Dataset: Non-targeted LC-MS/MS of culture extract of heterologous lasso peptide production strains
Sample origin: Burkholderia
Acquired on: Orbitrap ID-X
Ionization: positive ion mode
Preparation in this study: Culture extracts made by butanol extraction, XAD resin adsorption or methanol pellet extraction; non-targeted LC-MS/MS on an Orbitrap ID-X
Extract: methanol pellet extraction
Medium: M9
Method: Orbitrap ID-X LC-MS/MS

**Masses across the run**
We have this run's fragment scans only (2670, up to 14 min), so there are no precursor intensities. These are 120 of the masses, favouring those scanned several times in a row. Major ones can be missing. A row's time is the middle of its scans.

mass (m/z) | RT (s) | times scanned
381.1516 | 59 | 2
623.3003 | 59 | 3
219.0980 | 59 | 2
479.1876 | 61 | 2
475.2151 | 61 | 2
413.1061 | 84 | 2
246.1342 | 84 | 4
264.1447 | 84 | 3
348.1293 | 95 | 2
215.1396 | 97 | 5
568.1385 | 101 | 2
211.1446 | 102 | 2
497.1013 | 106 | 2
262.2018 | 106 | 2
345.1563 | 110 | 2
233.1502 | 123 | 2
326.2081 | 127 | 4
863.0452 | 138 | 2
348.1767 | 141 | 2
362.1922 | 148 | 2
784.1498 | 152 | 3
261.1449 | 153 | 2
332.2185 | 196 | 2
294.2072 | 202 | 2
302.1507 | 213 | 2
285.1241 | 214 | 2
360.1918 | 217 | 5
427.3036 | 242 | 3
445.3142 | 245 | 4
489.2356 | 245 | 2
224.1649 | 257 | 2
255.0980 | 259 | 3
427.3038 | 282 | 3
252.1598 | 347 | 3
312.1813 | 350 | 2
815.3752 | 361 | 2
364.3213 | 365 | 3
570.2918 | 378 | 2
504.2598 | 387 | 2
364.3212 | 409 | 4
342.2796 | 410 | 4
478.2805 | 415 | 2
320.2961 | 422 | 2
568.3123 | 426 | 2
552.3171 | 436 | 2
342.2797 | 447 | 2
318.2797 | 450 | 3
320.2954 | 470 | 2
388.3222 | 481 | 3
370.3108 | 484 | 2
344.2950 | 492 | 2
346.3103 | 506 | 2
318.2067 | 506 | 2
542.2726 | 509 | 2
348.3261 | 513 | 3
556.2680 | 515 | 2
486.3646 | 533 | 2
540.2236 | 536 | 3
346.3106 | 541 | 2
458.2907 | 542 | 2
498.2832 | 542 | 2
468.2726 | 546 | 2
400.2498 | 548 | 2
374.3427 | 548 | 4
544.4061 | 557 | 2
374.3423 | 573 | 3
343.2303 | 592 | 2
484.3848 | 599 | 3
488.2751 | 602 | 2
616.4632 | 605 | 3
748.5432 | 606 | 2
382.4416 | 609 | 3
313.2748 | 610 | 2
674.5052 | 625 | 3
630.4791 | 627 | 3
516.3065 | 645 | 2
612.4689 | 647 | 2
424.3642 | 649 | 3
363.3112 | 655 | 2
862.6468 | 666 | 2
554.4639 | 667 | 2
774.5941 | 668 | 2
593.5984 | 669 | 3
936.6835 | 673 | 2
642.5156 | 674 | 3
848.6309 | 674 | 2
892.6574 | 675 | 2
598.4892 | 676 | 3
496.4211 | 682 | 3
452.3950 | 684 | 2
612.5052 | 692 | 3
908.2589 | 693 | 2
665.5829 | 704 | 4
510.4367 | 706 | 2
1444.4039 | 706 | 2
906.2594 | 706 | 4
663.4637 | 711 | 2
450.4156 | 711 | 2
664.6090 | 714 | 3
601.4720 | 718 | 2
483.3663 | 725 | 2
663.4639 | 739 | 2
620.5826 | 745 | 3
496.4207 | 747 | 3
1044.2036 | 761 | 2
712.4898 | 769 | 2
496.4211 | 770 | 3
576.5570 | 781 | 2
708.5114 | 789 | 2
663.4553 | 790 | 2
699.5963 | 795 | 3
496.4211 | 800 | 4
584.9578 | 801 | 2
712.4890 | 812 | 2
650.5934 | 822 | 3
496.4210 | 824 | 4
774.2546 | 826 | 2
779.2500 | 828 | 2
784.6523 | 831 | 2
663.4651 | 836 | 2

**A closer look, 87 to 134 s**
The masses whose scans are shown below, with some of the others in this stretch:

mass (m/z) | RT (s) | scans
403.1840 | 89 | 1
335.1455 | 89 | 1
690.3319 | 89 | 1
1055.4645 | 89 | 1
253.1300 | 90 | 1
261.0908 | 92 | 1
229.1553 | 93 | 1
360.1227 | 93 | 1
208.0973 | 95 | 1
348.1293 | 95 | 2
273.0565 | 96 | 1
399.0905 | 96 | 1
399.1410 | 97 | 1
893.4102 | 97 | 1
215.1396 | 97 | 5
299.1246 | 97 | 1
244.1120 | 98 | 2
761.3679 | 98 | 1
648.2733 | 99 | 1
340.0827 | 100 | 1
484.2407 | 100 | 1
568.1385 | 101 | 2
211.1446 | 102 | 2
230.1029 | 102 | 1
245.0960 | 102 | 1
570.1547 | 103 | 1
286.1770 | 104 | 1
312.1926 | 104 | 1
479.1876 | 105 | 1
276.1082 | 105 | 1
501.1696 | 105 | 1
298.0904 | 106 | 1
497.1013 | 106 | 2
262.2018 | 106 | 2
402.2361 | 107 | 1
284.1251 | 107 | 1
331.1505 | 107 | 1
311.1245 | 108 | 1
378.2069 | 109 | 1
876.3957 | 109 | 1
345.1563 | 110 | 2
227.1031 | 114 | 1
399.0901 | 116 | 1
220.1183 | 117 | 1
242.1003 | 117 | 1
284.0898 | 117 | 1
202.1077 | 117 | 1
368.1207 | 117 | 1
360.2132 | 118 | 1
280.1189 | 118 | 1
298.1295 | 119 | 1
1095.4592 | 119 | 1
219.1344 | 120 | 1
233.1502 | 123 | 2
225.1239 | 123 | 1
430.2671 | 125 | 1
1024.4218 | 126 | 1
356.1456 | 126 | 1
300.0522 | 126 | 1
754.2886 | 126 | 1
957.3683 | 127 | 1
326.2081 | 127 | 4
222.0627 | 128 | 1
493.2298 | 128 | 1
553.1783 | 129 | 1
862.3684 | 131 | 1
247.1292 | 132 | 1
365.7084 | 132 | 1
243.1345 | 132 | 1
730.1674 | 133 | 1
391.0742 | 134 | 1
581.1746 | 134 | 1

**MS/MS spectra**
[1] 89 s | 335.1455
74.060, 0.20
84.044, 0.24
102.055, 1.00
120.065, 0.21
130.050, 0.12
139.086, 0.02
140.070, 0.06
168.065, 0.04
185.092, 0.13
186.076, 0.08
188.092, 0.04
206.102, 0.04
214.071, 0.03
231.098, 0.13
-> Likely formula C13H22N2O8 ([M+H]+, ion C13H23N2O8+). Likely class: Carboxylic acids and derivatives.
Assigned peaks: m/z 74.060 C3H8NO+; m/z 84.044 C4H6NO+; m/z 102.055 C4H8NO2+; m/z 120.065 C4H10NO3+; m/z 130.050 C5H8NO3+; m/z 140.070 C7H10NO2+; m/z 168.065 C8H10NO3+; m/z 185.092 C8H13N2O3+; m/z 186.076 C8H12NO4+; m/z 206.102 C8H16NO5+; m/z 231.098 C9H15N2O5+

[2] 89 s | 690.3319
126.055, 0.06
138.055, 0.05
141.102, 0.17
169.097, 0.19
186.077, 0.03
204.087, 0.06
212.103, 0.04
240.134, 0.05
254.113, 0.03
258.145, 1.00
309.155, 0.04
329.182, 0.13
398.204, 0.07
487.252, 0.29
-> Mass differences fit C8H13NO5 to 487.252. Small ions: 169.097 C8H13N2O2+, 141.102 C7H13N2O+, 126.055 C6H8NO2+. No confident formula. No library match.

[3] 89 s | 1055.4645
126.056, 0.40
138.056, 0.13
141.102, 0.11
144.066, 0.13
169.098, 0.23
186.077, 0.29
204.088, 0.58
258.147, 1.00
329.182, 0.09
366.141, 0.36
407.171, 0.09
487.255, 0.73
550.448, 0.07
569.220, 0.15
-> Small ions: 141.102 C7H13N2O+, 138.056 C7H8NO2+, 126.056 C6H8NO2+. No confident formula. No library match.

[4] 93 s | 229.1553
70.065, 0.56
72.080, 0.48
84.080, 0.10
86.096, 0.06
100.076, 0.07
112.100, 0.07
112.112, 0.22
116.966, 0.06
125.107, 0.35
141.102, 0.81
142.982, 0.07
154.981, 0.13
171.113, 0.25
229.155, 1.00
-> Tentative composition C11H21N2O3+.
Assigned peaks: m/z 70.065 C4H8N+; m/z 72.080 C4H10N+; m/z 84.080 C5H10N+; m/z 86.096 C5H12N+; m/z 100.076 C5H10NO+; m/z 112.112 C7H14N+; m/z 125.107 C7H13N2+; m/z 141.102 C7H13N2O+; m/z 171.113 C8H15N2O2+; m/z 229.155 C11H21N2O3+ (precursor)

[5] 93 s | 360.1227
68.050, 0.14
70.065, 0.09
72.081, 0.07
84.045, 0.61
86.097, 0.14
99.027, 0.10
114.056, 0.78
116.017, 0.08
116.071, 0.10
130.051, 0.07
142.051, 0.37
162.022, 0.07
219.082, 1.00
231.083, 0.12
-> Small ions: 116.071 C5H10NO2+, 86.097 C5H12N+, 84.045 C4H6NO+, 72.081 C4H10N+, 70.065 C4H8N+, 68.050 C4H6N+. No confident formula. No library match.

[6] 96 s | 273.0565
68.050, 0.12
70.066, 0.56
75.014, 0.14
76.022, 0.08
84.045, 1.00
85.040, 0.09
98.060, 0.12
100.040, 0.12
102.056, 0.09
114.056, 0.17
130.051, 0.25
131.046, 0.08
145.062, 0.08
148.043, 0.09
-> Small ions: 70.066 C4H8N+, 68.050 C4H6N+. No confident formula. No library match.

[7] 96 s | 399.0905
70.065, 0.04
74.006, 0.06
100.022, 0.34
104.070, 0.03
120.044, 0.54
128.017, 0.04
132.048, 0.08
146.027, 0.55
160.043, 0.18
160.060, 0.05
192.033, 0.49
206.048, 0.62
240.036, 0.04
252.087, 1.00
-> No confident formula. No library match.

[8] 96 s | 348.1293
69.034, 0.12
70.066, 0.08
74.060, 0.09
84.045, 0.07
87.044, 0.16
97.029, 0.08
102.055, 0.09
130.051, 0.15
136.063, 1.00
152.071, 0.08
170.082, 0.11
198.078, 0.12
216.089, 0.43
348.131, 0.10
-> Small ions: 152.071 C8H10NO2+, 102.055 C4H8NO2+, 97.029 C5H5O2+, 87.044 C4H7O2+, 84.045 C4H6NO+, 74.060 C3H8NO+, 70.066 C4H8N+, 69.034 C4H5O+. No confident formula. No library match.

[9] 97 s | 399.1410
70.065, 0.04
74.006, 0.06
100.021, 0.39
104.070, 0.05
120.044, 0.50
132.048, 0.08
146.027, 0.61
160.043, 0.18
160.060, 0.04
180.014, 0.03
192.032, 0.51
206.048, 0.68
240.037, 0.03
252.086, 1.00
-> Tentative formulas, best first: C18H27N2O4S2+, score 0.51. The first would be C18H26N2O4S2 as [M+H]+. Assuming C18H27N2O4S2+: fragments: 252.086 C13H18NS2+, 206.048 C7H12NO4S+, 192.032 C6H10NO4S+, 160.060 C6H10NO4+, 160.043 C6H10NO2S+, 146.027 C5H8NO2S+, 132.048 C5H10NOS+, 120.044 C7H6NO+, 104.070 C4H10NO2+, 100.021 C4H6NS+, 74.006 C2H4NS+, 70.065 C4H8N+. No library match.

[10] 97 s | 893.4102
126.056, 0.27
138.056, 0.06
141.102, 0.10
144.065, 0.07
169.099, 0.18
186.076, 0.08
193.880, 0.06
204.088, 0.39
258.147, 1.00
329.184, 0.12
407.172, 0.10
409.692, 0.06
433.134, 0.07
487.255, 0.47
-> Small ions: 144.065 C6H10NO3+, 141.102 C7H13N2O+. No confident formula. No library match.

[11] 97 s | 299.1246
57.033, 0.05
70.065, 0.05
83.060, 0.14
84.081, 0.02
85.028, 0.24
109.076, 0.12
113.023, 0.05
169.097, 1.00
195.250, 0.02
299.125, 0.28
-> Composition C13H19N2O6+; not identified further. Likely class: Carboxylic acids and derivatives.
Assigned peaks: m/z 57.033 C3H5O+; m/z 70.065 C4H8N+; m/z 83.060 C4H7N2+; m/z 85.028 C4H5O2+; m/z 109.076 C6H9N2+; m/z 113.023 C5H5O3+; m/z 169.097 C8H13N2O2+; m/z 299.125 C13H19N2O6+ (precursor)

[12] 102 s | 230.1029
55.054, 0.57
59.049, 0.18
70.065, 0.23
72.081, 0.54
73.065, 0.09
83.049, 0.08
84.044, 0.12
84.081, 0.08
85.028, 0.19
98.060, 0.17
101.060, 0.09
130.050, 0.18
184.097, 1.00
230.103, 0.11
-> Likely formula C10H15NO5 ([M+H]+, ion C10H16NO5+). Likely class: Carboxylic acids and derivatives.
Assigned peaks: m/z 55.054 C4H7+; m/z 59.049 C3H7O+; m/z 70.065 C4H8N+; m/z 72.081 C4H10N+; m/z 73.065 C4H9O+; m/z 83.049 C5H7O+; m/z 84.044 C4H6NO+; m/z 84.081 C5H10N+; m/z 85.028 C4H5O2+; m/z 98.060 C5H8NO+; m/z 101.060 C5H9O2+; m/z 130.050 C5H8NO3+; m/z 184.097 C9H14NO3+; m/z 230.103 C10H16NO5+ (precursor)
Chance of each structure for C10H15NO5 [M+H]+: CC(C)C(C(=O)O)N1C(=O)CCC1C(=O)O (in silico) (0.16); CC(C)C(C(=O)O)N1CC(C(=O)O)CC1=O (0.05); none of these (0.79)

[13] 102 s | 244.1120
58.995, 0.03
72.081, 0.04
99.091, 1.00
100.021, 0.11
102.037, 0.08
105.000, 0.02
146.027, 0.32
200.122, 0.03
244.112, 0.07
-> Tentative composition C10H18N3O2S+.
Assigned peaks: m/z 72.081 C4H10N+; m/z 99.091 C5H11N2+; m/z 100.021 C4H6NS+; m/z 102.037 C4H8NS+; m/z 146.027 C5H8NO2S+; m/z 244.112 C10H18N3O2S+ (precursor)

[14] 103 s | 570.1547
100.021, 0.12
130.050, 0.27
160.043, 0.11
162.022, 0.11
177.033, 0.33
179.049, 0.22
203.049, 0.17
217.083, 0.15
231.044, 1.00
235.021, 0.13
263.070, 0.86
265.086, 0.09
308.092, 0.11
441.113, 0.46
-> Tentative composition C27H28N3O9S+.
Assigned peaks: m/z 100.021 C4H6NS+; m/z 130.050 C5H8NO3+; m/z 160.043 C6H10NO2S+; m/z 162.022 C5H8NO3S+; m/z 217.083 C8H13N2O5+; m/z 441.113 C22H21N2O6S+

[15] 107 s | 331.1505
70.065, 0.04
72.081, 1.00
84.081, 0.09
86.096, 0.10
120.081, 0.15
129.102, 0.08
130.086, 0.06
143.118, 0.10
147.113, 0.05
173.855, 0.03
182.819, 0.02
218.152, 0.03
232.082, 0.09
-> Tentative formulas, best first: C14H23N2O7+, score 0.82. The first would be C14H22N2O7 as [M+H]+. Assuming C14H23N2O7+: assigned product ions: 232.082 C9H14NO6+, 147.113 C6H15N2O2+, 143.118 C7H15N2O+, 130.086 C6H12NO2+, 129.102 C6H13N2O+, 120.081 C8H10N+, 86.096 C5H12N+, 84.081 C5H10N+, 72.081 C4H10N+. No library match.

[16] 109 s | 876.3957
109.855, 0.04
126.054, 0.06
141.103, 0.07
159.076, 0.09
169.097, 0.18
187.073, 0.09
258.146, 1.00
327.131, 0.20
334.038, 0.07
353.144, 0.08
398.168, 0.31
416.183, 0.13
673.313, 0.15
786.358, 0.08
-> Mass differences fit C8H13NO5 to 673.313. Small ions: 169.097 C8H13N2O2+, 159.076 C6H11N2O3+, 141.103 C7H13N2O+. No confident formula. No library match.

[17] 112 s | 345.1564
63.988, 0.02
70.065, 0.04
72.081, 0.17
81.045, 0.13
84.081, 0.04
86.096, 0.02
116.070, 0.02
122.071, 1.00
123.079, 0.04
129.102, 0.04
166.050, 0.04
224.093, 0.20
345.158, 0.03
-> Tentative composition C17H21N4O4+. Another ion of the same compound would help confirm this.
Assigned peaks: m/z 70.065 C4H8N+; m/z 72.081 C4H10N+; m/z 81.045 C4H5N2+; m/z 122.071 C6H8N3+; m/z 129.102 C6H13N2O+; m/z 224.093 C11H14NO4+; m/z 345.158 C17H21N4O4+ (precursor)

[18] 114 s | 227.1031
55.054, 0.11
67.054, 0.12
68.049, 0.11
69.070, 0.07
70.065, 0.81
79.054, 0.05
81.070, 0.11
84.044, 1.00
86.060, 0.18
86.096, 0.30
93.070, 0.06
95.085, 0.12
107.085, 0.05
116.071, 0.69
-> Composition C10H15N2O4+; not identified further. Likely class: Carboxylic acids and derivatives.
Assigned peaks: m/z 55.054 C4H7+; m/z 67.054 C5H7+; m/z 68.049 C4H6N+; m/z 69.070 C5H9+; m/z 70.065 C4H8N+; m/z 79.054 C6H7+; m/z 81.070 C6H9+; m/z 84.044 C4H6NO+; m/z 86.060 C4H8NO+; m/z 86.096 C5H12N+; m/z 93.070 C7H9+; m/z 95.085 C7H11+; m/z 107.085 C8H11+; m/z 116.071 C5H10NO2+

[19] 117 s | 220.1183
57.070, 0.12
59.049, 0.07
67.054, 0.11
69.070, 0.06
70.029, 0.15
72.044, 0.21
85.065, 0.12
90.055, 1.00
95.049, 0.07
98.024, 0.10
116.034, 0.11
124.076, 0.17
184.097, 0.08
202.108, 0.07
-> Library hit: pantothenic acid; C9H17NO5; [M+H]+; CC(C)(CO)C(O)C(=O)NCCC(=O)O. Class: Organooxygen compounds.
Assigned peaks: m/z 57.070 C4H9+; m/z 59.049 C3H7O+; m/z 67.054 C5H7+; m/z 69.070 C5H9+; m/z 70.029 C3H4NO+; m/z 72.044 C3H6NO+; m/z 85.065 C5H9O+; m/z 90.055 C3H8NO2+; m/z 95.049 C6H7O+; m/z 98.024 C4H4NO2+; m/z 116.034 C4H6NO3+; m/z 124.076 C7H10NO+; m/z 184.097 C9H14NO3+; m/z 202.108 C9H16NO4+

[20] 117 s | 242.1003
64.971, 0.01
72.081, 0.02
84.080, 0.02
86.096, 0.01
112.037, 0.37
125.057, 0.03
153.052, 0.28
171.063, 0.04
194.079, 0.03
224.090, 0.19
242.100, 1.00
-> Comes out with scan 19, and together they fit one molecule, C9H17NO5, as [M+H]+ there and [M+Na]+ here. pantothenic acid, C9H17NO5, [M+Na]+, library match (level 2). SMILES CC(C)(CO)C(O)C(=O)NCCC(=O)O.
Assigned peaks: m/z 112.037 C3H7NNaO2+; m/z 153.052 C6H10NaO3+; m/z 171.063 C6H12NaO4+; m/z 194.079 C8H13NNaO3+; m/z 224.090 C9H15NNaO4+; m/z 242.100 C9H17NNaO5+ (precursor)

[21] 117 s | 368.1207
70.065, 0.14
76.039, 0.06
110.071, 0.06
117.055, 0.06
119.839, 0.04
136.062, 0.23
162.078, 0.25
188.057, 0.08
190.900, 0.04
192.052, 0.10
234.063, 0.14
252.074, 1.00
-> Likely formula C14H17N5O7 ([M+H]+, ion C14H18N5O7+). Likely class: Purine nucleosides.
Assigned peaks: m/z 70.065 C4H8N+; m/z 76.039 C2H6NO2+; m/z 110.071 C5H8N3+; m/z 117.055 C5H9O3+; m/z 136.062 C5H6N5+; m/z 162.078 C7H8N5+; m/z 188.057 C8H6N5O+; m/z 192.052 C7H6N5O2+; m/z 234.063 C9H8N5O3+
Chance of each structure for C14H17N5O7 [M+H]+: O=C(O)CC(Nc1ncnc2c1ncn2C1CC(O)C(CO)O1)C(=O)O (in silico) (0.21); none of these (0.79)

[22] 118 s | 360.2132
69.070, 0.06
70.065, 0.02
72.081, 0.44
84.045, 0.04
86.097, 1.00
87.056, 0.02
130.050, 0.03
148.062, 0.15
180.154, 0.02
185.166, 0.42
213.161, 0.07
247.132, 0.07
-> Likely formula C16H29N3O6 ([M+H]+, ion C16H30N3O6+). Likely class: Polypeptides.
Assigned peaks: m/z 69.070 C5H9+; m/z 72.081 C4H10N+; m/z 86.097 C5H12N+
Chance of each structure for C16H29N3O6 [M+H]+: Ile-Val-Glu, CCC(C)C(N)C(=O)NC(C(=O)NC(CCC(=O)O)C(=O)O)C(C)C (0.48); Leu-Val-Glu, CC(C)CC(N)C(=O)NC(C(=O)NC(CCC(=O)O)C(=O)O)C(C)C (0.06); Val-Ile-Glu, CCC(C)C(NC(=O)C(N)C(C)C)C(=O)NC(CCC(=O)O)C(=O)O (0.04); none of these (0.42)

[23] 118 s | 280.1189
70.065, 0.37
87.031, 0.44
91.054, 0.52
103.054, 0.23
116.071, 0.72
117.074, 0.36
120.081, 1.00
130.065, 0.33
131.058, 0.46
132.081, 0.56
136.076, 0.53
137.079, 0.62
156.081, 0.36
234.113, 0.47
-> Composition C14H18NO5+; not identified further.
Assigned peaks: m/z 70.065 C4H8N+; m/z 91.054 C7H7+; m/z 103.054 C8H7+; m/z 116.071 C5H10NO2+; m/z 120.081 C8H10N+; m/z 130.065 C9H8N+; m/z 132.081 C9H10N+; m/z 136.076 C8H10NO+; m/z 156.081 C11H10N+

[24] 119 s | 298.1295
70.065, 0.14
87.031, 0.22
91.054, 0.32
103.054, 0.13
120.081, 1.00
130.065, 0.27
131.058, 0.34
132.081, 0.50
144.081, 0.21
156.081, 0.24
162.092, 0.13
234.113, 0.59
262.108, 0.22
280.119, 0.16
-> Likely formula C14H19NO6 ([M+H]+, ion C14H20NO6+). Likely class: Carboxylic acids and derivatives.
Assigned peaks: m/z 70.065 C4H8N+; m/z 91.054 C7H7+; m/z 103.054 C8H7+; m/z 120.081 C8H10N+; m/z 130.065 C9H8N+; m/z 132.081 C9H10N+; m/z 144.081 C10H10N+; m/z 156.081 C11H10N+; m/z 162.092 C10H12NO+; m/z 234.113 C13H16NO3+; m/z 262.108 C14H16NO4+; m/z 280.119 C14H18NO5+
Chance of each structure for C14H19NO6 [M+H]+: O=C(O)C(Cc1ccccc1)NCC(=O)C(O)C(O)CO (0.11); O=C(O)C(Cc1ccccc1)NCC1(O)OCC(O)C1O (0.09); O=CC(NC(Cc1ccccc1)C(=O)O)C(O)C(O)CO (in silico) (0.05); none of these (0.75)

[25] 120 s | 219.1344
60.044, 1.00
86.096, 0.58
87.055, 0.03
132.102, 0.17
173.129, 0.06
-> Neutral formula C9H18N2O4 ([M+H]+); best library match Serylleucine, SMILES CC(C)CC(NC(=O)C(N)CO)C(=O)O. Isomers are not excluded. (Organic acids and derivatives / Carboxylic acids and derivatives).
Assigned peaks: m/z 60.044 C2H6NO+; m/z 86.096 C5H12N+; m/z 87.055 C3H7N2O+; m/z 132.102 C6H14NO2+; m/z 173.129 C8H17N2O2+

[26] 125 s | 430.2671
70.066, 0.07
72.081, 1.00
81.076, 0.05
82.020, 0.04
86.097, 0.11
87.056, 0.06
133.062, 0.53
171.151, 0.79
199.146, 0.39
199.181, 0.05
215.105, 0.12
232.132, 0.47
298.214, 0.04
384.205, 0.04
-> Likely formula C19H35N5O6 ([M+H]+, ion C19H36N5O6+).

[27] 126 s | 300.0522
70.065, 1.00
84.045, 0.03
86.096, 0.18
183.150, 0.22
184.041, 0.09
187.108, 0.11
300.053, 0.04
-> Small ions: 86.096 C5H12N+, 70.065 C4H8N+. No confident formula. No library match.

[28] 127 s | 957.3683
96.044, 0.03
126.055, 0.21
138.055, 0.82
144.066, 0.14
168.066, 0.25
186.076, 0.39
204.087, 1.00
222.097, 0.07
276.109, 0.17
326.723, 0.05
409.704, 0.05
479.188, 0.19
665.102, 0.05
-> Composition C38H61N4O24+; not identified further. Likely class: Organooxygen compounds.
Assigned peaks: m/z 126.055 C6H8NO2+; m/z 138.055 C7H8NO2+; m/z 144.066 C6H10NO3+; m/z 168.066 C8H10NO3+; m/z 186.076 C8H12NO4+; m/z 204.087 C8H14NO5+; m/z 222.097 C8H16NO6+; m/z 276.109 C14H16N2O4+•; m/z 665.102 C21H29O24+
Chance of each structure: CC(=O)NC1C(OC2C(CO)OC(OC3C(CO)OC(OC4C5COC(O5)C(NC(C)=O)C4OC(C)C(=O)O)C(NC(C)=O)C3O)C(NC(C)=O)C2OC(C)C(=O)O)OC(CO)C(O)C1O as [M+H]+ (0.27); opyranose, CC(=O)NC1C(OC2C(CO)OC(OC3C(CO)OC(OC4C(CO)OC(O)C(NC(C)=O)C4OC(C)C(=O)O)C(NC(C)=O)C3O)C(NC(C)=O)C2OC(C)C(=O)O)OC(CO)C(O)C1O as [M+H-H2O]+ (0.11); CC(=O)NC1C(O)OC(CO)C(OC2OC(CO)C(OC3OC(CO)C(OC4OC(CO)C(O)C(OC(C)C(=O)O)C4NC(C)=O)C(O)C3NC(C)=O)C(OC(C)C(=O)O)C2NC(C)=O)C1O as [M+H-H2O]+ (0.08); none of these (0.54)

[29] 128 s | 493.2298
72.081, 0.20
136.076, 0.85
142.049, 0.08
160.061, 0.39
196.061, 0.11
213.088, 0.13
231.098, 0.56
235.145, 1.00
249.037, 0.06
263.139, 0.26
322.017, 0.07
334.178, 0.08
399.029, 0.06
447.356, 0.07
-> Composition C23H33N4O8+; not identified further. Likely class: Carboxylic acids and derivatives.
Assigned peaks: m/z 72.081 C4H10N+; m/z 136.076 C8H10NO+; m/z 142.049 C6H8NO3+; m/z 160.061 C6H10NO4+; m/z 196.061 C9H10NO4+; m/z 231.098 C9H15N2O5+; m/z 235.145 C13H19N2O2+; m/z 263.139 C14H19N2O3+

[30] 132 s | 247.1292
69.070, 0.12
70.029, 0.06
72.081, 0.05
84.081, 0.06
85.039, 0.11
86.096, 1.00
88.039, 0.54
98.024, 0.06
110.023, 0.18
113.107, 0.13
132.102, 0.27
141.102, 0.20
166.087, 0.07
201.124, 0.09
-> Formula C10H18N2O5, ion [M+H]+. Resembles aspartylleucine (CC(C)CC(NC(=O)C(N)CC(=O)O)C(=O)O) but not peak for peak; possibly an isomer. Belongs to Carboxylic acids and derivatives.
Assigned peaks: m/z 69.070 C5H9+; m/z 70.029 C3H4NO+; m/z 72.081 C4H10N+; m/z 84.081 C5H10N+; m/z 85.039 C3H5N2O+; m/z 86.096 C5H12N+; m/z 88.039 C3H6NO2+; m/z 98.024 C4H4NO2+; m/z 110.023 C5H4NO2+; m/z 113.107 C6H13N2+; m/z 132.102 C6H14NO2+; m/z 141.102 C7H13N2O+; m/z 166.087 C9H12NO2+; m/z 201.124 C9H17N2O3+

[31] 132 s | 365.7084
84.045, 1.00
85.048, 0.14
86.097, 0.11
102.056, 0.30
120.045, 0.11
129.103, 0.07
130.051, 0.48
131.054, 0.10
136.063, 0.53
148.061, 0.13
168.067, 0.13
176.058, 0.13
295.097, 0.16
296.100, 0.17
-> Small ions: 129.103 C6H13N2O+, 102.056 C4H8NO2+, 86.097 C5H12N+, 84.045 C4H6NO+. No confident formula. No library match.

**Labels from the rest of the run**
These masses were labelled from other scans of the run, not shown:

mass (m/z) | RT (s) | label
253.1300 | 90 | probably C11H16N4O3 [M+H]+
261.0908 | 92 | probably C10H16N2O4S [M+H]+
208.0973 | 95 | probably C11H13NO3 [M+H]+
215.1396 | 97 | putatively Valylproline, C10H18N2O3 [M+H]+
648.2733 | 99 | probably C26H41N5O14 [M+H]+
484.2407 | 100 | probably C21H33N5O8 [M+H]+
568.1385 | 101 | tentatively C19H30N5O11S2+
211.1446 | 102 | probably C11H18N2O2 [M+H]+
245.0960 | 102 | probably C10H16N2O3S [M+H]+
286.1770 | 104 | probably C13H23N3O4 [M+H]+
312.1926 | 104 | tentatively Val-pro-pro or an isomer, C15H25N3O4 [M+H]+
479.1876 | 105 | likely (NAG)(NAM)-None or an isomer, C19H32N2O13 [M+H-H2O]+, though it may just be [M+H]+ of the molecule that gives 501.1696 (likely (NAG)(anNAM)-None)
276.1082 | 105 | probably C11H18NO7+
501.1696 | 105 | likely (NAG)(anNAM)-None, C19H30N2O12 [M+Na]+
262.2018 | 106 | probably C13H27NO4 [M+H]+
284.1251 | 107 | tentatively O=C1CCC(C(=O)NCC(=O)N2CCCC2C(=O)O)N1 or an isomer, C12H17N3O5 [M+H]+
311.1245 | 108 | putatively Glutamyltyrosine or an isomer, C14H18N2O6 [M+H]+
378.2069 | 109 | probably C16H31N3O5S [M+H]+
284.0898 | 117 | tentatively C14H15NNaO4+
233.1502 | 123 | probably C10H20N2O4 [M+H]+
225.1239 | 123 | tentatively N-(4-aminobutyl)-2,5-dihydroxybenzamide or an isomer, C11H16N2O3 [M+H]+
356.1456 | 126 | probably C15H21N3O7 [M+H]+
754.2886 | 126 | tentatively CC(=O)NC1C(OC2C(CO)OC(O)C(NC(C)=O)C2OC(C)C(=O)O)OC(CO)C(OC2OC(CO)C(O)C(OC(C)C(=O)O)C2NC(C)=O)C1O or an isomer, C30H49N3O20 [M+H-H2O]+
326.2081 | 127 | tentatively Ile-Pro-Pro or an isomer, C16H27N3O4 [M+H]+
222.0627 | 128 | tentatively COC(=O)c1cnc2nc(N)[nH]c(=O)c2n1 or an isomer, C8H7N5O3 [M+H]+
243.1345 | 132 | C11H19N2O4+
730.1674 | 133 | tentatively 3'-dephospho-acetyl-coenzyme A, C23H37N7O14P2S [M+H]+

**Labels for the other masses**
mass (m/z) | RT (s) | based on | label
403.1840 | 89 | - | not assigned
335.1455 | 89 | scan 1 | probably C13H22N2O8 [M+H]+
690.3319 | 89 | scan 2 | not assigned
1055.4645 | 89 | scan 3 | not assigned
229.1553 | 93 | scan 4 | tentatively C11H21N2O3+
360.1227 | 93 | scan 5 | not assigned
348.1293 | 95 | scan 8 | not assigned
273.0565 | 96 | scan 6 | not assigned
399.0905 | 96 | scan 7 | not assigned
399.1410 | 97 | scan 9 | not assigned
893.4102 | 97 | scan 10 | not assigned
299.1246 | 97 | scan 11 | C13H19N2O6+
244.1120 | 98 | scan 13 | tentatively C10H18N3O2S+
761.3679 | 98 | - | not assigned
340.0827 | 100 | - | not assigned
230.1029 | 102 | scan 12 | probably C10H15NO5 [M+H]+
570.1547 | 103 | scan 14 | tentatively C27H28N3O9S+
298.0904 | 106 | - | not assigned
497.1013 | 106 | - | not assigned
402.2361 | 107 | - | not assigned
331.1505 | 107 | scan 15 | not assigned
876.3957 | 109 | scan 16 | not assigned
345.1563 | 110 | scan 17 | tentatively C17H21N4O4+
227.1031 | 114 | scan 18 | C10H15N2O4+
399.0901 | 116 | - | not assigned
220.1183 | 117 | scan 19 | putatively pantothenic acid, C9H17NO5 [M+H]+
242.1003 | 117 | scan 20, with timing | probably [M+Na]+ of the molecule that gives 220.1183 (putatively pantothenic acid)
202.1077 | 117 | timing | probably [M+H-H2O]+ of the molecule that gives 220.1183 (putatively pantothenic acid)
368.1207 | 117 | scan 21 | probably C14H17N5O7 [M+H]+
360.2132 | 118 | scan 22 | probably C16H29N3O6 [M+H]+
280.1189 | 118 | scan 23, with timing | probably [M+H-H2O]+ of the molecule that gives 298.1295 (C14H19NO6)
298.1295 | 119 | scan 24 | probably C14H19NO6 [M+H]+
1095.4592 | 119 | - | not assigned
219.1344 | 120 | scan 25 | putatively Serylleucine or an isomer, C9H18N2O4 [M+H]+
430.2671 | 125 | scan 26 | probably C19H35N5O6 [M+H]+
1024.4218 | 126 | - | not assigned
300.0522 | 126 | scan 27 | not assigned
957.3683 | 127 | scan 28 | C38H61N4O24+
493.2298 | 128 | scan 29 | C23H33N4O8+
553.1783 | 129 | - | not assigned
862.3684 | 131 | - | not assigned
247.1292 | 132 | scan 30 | tentatively aspartylleucine or an isomer, C10H18N2O5 [M+H]+
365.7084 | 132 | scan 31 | not assigned
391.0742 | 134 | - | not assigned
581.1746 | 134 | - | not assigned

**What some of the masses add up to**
- At 117 s, 3 masses probably come from one molecule, putatively pantothenic acid (C9H17NO5): 220.1183 [M+H]+, 242.1003 [M+Na]+ and 202.1077 [M+H-H2O]+.
- At 119 s, 2 masses probably come from one molecule, C14H19NO6: 298.1295 [M+H]+ and 280.1189 [M+H-H2O]+.